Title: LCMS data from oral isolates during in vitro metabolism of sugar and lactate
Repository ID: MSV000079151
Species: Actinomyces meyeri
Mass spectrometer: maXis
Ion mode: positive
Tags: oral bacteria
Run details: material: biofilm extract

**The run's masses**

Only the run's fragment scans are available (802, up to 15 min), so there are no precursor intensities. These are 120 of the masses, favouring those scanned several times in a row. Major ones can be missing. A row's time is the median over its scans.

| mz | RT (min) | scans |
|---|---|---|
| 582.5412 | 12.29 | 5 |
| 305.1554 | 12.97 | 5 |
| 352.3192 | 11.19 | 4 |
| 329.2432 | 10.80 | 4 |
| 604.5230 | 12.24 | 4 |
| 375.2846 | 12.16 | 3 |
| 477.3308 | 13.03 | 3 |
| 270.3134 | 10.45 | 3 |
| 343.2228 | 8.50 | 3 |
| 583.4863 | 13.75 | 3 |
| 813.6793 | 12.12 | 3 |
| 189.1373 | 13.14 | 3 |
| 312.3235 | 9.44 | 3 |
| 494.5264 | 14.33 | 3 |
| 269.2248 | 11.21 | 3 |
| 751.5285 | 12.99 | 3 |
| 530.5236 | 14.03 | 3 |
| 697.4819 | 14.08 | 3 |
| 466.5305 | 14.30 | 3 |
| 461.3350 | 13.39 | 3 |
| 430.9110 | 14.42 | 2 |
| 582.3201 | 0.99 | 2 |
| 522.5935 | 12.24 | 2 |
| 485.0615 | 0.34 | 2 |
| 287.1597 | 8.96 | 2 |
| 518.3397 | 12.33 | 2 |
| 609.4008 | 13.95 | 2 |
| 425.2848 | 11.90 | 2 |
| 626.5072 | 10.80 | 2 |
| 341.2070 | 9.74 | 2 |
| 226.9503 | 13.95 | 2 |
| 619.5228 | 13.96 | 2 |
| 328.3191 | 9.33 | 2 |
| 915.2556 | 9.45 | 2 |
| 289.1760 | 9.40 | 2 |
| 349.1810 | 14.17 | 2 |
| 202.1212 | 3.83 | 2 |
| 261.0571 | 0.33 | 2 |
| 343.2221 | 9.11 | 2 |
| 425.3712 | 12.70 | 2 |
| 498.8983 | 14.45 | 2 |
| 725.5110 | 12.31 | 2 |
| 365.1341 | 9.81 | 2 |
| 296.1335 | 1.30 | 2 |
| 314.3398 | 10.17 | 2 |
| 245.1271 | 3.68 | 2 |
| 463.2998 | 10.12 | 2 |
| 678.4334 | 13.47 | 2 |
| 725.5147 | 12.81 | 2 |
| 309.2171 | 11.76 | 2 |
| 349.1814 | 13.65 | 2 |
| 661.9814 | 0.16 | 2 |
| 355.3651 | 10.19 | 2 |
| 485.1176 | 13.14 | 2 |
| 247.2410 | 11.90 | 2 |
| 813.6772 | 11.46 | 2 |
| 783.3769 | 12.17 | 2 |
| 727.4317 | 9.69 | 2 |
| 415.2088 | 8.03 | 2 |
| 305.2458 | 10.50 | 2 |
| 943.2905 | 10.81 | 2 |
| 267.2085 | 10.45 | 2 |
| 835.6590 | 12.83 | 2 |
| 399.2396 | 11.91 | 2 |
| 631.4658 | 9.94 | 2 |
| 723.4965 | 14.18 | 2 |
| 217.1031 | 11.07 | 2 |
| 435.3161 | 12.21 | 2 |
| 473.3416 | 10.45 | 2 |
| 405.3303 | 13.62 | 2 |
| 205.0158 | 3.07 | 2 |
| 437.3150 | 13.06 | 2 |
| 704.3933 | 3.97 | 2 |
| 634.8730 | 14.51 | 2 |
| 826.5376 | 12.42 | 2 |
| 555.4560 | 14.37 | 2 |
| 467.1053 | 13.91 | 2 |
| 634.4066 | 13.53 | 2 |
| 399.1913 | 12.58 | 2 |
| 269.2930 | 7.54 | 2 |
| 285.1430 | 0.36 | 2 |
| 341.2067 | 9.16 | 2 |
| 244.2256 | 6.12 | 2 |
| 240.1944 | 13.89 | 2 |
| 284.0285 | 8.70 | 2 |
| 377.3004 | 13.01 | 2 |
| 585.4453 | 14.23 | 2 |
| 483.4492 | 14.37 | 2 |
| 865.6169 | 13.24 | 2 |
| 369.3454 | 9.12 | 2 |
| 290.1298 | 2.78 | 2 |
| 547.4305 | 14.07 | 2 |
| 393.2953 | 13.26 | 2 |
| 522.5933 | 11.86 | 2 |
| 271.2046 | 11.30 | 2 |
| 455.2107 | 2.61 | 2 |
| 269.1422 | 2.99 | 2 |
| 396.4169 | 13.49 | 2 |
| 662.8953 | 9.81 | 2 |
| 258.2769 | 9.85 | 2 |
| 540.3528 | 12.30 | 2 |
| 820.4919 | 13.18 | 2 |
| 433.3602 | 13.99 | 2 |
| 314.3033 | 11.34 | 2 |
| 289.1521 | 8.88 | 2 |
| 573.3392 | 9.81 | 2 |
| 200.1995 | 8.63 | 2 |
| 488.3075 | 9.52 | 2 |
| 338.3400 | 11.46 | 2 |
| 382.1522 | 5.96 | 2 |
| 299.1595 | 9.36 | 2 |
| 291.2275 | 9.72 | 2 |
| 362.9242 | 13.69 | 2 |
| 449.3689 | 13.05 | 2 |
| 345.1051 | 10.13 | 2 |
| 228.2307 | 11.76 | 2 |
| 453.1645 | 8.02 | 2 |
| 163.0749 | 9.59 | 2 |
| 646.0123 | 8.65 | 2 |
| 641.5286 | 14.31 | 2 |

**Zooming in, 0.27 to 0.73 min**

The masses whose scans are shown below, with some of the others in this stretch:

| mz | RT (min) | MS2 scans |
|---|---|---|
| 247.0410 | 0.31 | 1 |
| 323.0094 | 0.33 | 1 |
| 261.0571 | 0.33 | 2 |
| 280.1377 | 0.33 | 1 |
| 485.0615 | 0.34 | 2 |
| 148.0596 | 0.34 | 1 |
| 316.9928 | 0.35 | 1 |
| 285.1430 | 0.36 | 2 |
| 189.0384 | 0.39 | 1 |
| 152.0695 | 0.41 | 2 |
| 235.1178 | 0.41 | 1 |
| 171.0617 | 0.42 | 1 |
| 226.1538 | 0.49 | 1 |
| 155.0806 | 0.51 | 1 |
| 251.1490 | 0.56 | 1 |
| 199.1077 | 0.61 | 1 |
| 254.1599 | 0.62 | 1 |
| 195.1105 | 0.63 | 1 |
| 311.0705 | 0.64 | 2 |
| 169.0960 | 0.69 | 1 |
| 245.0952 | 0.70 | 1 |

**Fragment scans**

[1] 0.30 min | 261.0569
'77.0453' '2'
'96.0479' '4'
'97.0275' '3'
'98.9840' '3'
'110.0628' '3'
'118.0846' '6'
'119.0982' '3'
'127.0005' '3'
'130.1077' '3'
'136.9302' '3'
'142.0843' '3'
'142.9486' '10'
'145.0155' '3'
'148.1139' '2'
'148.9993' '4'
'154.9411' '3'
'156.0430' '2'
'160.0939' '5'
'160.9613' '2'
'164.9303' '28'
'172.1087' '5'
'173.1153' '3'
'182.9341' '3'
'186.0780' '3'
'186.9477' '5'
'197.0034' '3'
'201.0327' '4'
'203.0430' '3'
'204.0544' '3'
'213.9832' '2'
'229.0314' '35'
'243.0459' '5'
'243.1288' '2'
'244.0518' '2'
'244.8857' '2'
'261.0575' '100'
Losses from the precursor: H2O to 243.0459, CH4O to 229.0314, C2H4O2 to 201.0327. No confident formula. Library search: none.

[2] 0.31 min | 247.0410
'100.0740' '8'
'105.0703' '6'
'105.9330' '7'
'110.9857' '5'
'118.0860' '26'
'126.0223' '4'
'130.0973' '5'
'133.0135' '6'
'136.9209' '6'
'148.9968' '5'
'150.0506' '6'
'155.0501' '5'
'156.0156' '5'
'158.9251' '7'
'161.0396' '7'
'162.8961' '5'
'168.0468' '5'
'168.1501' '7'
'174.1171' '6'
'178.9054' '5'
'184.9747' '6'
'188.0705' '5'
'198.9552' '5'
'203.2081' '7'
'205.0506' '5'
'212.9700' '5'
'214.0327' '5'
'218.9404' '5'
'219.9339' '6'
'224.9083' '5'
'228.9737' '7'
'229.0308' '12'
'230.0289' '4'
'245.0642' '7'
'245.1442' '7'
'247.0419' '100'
Losses from the precursor: H2O to 229.0308, C3H2O3 to 161.0396. No confident formula. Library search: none.

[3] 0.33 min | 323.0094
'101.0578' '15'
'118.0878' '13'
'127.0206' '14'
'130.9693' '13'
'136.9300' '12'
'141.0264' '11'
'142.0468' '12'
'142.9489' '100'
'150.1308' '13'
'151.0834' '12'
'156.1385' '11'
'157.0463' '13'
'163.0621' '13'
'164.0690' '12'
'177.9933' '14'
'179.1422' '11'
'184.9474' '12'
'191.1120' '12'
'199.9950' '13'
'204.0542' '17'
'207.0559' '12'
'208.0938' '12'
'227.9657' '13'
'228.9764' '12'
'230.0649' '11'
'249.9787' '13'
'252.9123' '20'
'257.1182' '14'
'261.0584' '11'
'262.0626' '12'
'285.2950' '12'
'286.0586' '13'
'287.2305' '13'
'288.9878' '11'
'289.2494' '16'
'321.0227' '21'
Fragments with one fitting formula: 118.0878 C5H12NO2+. Tentative formulas, best first: C7H13N2NaO7PS+ 0.11. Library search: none.

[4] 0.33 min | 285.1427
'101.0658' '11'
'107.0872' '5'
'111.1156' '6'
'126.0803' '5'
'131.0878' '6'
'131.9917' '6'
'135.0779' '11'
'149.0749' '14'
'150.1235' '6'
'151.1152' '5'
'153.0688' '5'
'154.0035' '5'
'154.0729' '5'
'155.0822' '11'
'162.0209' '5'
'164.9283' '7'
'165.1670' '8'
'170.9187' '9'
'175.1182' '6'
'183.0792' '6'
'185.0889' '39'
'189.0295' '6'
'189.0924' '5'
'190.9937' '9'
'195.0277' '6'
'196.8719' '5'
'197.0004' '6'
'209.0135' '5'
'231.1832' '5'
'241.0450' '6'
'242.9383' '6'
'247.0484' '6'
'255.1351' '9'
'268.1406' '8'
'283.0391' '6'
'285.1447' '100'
Fragments with one fitting formula: 111.1156 C8H15+, 107.0872 C8H11+. No confident formula. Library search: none.

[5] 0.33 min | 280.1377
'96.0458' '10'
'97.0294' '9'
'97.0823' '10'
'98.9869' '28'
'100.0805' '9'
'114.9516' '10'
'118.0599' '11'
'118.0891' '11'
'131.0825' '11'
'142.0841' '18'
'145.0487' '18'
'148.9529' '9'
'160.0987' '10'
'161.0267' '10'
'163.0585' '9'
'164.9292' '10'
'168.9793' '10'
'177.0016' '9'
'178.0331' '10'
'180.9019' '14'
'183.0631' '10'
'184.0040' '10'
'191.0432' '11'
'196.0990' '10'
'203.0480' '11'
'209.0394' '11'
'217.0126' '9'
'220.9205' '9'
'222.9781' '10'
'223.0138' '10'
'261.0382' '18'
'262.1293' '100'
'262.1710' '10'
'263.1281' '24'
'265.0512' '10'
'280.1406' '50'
Tentative composition C11H22NO7+. This scan alone may not settle the call.

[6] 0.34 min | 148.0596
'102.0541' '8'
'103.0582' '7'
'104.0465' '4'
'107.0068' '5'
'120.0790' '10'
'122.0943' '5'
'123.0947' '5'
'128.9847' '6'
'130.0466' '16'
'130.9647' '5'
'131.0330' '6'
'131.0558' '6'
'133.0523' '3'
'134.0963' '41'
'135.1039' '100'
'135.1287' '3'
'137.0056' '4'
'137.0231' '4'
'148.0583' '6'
Tentative composition C5H10NO4+. This scan alone may not settle the call. Some main peaks are unassigned, so the spectrum may be mixed.

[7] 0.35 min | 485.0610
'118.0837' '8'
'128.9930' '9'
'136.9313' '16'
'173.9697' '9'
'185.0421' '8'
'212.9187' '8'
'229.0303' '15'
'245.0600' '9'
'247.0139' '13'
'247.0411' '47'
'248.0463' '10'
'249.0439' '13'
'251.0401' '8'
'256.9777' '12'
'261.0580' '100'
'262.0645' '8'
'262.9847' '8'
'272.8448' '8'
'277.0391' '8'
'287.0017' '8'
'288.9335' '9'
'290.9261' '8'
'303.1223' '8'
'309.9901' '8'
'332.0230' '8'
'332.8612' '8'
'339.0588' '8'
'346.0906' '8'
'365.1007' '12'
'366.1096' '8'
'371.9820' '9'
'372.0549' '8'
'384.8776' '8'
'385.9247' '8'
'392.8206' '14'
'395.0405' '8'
No confident formula. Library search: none.

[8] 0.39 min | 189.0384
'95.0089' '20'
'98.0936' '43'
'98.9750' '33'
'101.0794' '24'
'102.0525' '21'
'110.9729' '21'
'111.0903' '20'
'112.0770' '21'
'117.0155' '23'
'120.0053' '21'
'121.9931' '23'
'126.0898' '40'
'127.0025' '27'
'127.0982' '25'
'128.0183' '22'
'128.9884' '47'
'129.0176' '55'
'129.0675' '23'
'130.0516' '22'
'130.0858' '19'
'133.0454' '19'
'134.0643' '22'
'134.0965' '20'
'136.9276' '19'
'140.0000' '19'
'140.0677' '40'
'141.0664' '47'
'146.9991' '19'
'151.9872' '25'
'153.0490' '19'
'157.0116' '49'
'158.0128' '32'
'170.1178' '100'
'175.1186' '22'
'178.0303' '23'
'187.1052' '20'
Losses from the precursor: CH4O to 157.0116, C2H4O2 to 129.0176. No confident formula. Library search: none.

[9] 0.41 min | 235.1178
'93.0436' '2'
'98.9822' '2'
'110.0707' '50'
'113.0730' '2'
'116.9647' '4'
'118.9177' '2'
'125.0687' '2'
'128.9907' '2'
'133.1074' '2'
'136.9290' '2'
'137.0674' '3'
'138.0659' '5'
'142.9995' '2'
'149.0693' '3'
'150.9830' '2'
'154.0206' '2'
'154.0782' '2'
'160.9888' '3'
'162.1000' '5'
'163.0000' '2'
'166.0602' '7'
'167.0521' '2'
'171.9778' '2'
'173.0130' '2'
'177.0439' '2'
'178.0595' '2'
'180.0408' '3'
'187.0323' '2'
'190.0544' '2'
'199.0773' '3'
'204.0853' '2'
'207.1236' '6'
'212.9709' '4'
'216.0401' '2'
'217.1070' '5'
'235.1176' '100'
Likely Cyclo(his-pro), O=C1C(Cc2cnc[nH]2)N=C(O)C2CCCN12 (C11H14N4O2, [M+H]+). This scan alone may not settle the call. Estimated probability 0.81.
Peak assignments: 235.1176 precursor; 217.1070 C11H13N4O+; 207.1236 C10H15N4O+; 178.0595 C8H8N3O2+; 166.0602 C7H8N3O2+; 149.0693 C8H9N2O+; 138.0659 C6H8N3O+; 110.0707 C5H8N3+ histidine immonium
Chance of each structure for C11H14N4O2 [M+H]+: 0.81 Cyclo(his-pro), O=C1C(Cc2cnc[nH]2)N=C(O)C2CCCN12; 0.19 something else

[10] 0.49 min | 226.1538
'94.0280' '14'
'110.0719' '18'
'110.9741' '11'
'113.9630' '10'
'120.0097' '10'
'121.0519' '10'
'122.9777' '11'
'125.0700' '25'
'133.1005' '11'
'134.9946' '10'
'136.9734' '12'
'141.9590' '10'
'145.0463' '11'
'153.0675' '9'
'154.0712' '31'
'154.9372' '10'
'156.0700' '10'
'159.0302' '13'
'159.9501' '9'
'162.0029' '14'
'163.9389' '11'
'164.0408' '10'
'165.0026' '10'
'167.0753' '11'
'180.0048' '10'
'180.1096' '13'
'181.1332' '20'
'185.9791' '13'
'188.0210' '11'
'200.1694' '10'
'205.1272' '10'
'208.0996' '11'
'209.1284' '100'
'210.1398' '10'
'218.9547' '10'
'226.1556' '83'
The ion is C11H20N3O2+. This scan alone may not settle the call.

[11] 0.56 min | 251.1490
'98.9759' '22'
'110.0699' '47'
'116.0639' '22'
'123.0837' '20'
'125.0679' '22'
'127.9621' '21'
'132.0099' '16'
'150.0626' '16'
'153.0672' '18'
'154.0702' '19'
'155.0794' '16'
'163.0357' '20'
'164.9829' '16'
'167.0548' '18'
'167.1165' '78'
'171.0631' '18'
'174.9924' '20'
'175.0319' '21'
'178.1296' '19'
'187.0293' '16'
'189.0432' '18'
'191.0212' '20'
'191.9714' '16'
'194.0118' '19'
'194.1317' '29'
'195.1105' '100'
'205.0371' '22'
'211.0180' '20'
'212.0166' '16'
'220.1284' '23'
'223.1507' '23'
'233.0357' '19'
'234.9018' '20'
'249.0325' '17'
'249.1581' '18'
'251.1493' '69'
The ion is C12H19N4O2+. This scan alone may not settle the call. Some main peaks are unassigned, so the spectrum may be mixed.

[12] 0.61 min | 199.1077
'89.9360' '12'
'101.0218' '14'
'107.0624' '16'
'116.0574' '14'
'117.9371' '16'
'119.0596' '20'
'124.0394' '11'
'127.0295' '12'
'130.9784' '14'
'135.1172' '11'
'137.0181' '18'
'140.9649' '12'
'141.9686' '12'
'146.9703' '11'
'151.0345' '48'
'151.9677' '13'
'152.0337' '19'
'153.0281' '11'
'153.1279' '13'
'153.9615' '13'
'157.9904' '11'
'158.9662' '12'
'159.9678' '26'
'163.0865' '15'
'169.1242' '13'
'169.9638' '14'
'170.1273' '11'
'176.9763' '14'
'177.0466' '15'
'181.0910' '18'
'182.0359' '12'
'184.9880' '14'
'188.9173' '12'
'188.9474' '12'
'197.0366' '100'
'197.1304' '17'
Tentative composition C9H15N2O3+. This scan alone may not settle the call. Some main peaks are unassigned, so the spectrum may be mixed.

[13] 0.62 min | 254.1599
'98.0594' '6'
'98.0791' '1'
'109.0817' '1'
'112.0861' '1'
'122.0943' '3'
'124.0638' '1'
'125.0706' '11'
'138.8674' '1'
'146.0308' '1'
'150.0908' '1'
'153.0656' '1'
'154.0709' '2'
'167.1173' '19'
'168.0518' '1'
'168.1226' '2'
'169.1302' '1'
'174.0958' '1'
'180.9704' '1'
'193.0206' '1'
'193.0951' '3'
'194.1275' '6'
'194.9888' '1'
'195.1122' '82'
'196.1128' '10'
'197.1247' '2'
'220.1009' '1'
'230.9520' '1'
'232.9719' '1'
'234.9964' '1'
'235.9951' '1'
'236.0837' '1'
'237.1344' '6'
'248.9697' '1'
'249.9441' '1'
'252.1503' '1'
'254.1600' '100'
Tentatively Verpacamide A, NC(N)=NCCCC1NC(=O)C2CCCN2C1=O or a related isomer (C11H19N5O2, [M+H]+). This scan alone may not settle the call. Estimated probability 0.52.
Peak assignments: 254.1600 precursor; 237.1344 C11H17N4O2+; 195.1122 C10H15N2O2+; 194.1275 C10H16N3O+; 167.1173 C9H15N2O+; 125.0706 C6H9N2O+; 98.0594 C5H8NO+

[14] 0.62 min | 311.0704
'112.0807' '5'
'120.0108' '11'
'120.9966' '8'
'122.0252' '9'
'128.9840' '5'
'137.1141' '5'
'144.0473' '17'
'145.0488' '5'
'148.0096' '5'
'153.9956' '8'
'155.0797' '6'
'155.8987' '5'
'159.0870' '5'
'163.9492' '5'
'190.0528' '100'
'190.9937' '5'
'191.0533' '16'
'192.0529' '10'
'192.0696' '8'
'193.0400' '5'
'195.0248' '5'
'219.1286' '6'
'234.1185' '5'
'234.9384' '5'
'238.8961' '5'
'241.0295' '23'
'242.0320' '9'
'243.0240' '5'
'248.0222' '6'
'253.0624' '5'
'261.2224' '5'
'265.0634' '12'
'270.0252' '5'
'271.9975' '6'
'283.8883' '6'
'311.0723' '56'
Ion C10H19N2O5S2+, likely [M+H]+ of C10H18N2O5S2; structure open. This scan alone may not settle the call. Estimated probability 0.89.
Peak assignments: 311.0723 precursor; 243.0240 C9H11N2O2S2+; 241.0295 C6H13N2O4S2+; 195.0248 C5H11N2O2S2+; 192.0696 C7H14NO3S+; 192.0529 C7H14NOS2+; 190.9937 C5H7N2O2S2+; 190.0528 C7H12NO3S+; 155.0797 C7H11N2O2+; 153.9956 C6H4NO2S+; 144.0473 C6H10NOS+; 120.9966 C3H5O3S+; 120.0108 C3H6NO2S+
Chance of each structure for C10H18N2O5S2 [M+H]+: 0.32 CCCC(=O)NC(CSSCC(N)C(=O)O)C(=O)O; 0.10 CC(C)C(=O)NC(CSSCC(N)C(=O)O)C(=O)O; 0.03 CCCC(=O)OC(=O)C(N)CSSCC(N)C(=O)O; 0.55 something else

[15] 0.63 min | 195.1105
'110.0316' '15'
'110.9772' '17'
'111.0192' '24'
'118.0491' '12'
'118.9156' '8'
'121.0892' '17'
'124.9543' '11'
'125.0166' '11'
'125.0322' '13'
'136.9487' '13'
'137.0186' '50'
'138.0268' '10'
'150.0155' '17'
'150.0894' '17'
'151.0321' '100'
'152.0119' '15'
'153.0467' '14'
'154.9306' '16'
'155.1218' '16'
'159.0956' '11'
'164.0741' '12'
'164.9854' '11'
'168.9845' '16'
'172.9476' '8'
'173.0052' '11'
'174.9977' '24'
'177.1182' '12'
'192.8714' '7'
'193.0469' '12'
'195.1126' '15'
Losses from the precursor: CH3NO to 150.0894. No confident formula. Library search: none.

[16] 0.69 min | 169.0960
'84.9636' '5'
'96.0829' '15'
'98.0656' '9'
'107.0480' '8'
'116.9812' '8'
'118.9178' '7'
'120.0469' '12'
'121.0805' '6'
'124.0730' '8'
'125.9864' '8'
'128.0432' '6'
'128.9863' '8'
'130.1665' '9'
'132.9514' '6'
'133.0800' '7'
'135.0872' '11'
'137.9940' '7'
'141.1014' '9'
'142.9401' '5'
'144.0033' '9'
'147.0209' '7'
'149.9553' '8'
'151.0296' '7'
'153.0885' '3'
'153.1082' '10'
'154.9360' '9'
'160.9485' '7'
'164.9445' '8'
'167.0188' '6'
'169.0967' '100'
Tentative composition C8H13N2O2+. This scan alone may not settle the call.

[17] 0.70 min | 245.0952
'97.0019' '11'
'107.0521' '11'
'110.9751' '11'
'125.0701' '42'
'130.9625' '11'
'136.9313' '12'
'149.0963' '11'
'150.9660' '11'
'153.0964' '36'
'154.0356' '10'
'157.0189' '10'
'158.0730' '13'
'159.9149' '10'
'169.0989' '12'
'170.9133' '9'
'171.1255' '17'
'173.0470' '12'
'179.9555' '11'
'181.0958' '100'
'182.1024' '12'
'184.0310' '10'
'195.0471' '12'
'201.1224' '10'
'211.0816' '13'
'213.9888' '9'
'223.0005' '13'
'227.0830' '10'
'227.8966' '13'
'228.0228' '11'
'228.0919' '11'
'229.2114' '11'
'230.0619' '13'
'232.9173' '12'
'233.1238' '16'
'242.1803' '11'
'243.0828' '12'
Tentative composition C10H17N2O3S+. This scan alone may not settle the call.

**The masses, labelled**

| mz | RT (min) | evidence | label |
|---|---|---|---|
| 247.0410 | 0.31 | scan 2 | unknown |
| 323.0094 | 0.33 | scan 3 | unknown |
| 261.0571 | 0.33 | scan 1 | unknown |
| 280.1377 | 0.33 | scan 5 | tentatively C11H22NO7+ |
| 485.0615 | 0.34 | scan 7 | unknown |
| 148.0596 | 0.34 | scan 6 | tentatively C5H10NO4+ (the spectrum may be mixed) |
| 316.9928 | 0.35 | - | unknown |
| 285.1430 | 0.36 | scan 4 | unknown |
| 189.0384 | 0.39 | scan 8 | unknown |
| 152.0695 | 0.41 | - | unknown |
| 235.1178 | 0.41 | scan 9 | likely Cyclo(his-pro), C11H14N4O2 [M+H]+ |
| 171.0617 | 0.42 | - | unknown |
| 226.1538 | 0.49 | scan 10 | probably C11H20N3O2+ |
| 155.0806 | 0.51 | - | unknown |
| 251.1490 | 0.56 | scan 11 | probably C12H19N4O2+ (the spectrum may be mixed) |
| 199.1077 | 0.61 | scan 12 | tentatively C9H15N2O3+ (the spectrum may be mixed) |
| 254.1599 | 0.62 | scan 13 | tentatively Verpacamide A or an isomer, C11H19N5O2 [M+H]+ |
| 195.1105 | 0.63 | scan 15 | unknown |
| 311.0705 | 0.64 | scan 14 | probably C10H18N2O5S2 [M+H]+ |
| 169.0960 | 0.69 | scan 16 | tentatively C8H13N2O2+ |
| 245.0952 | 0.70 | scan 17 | tentatively C10H17N2O3S+ |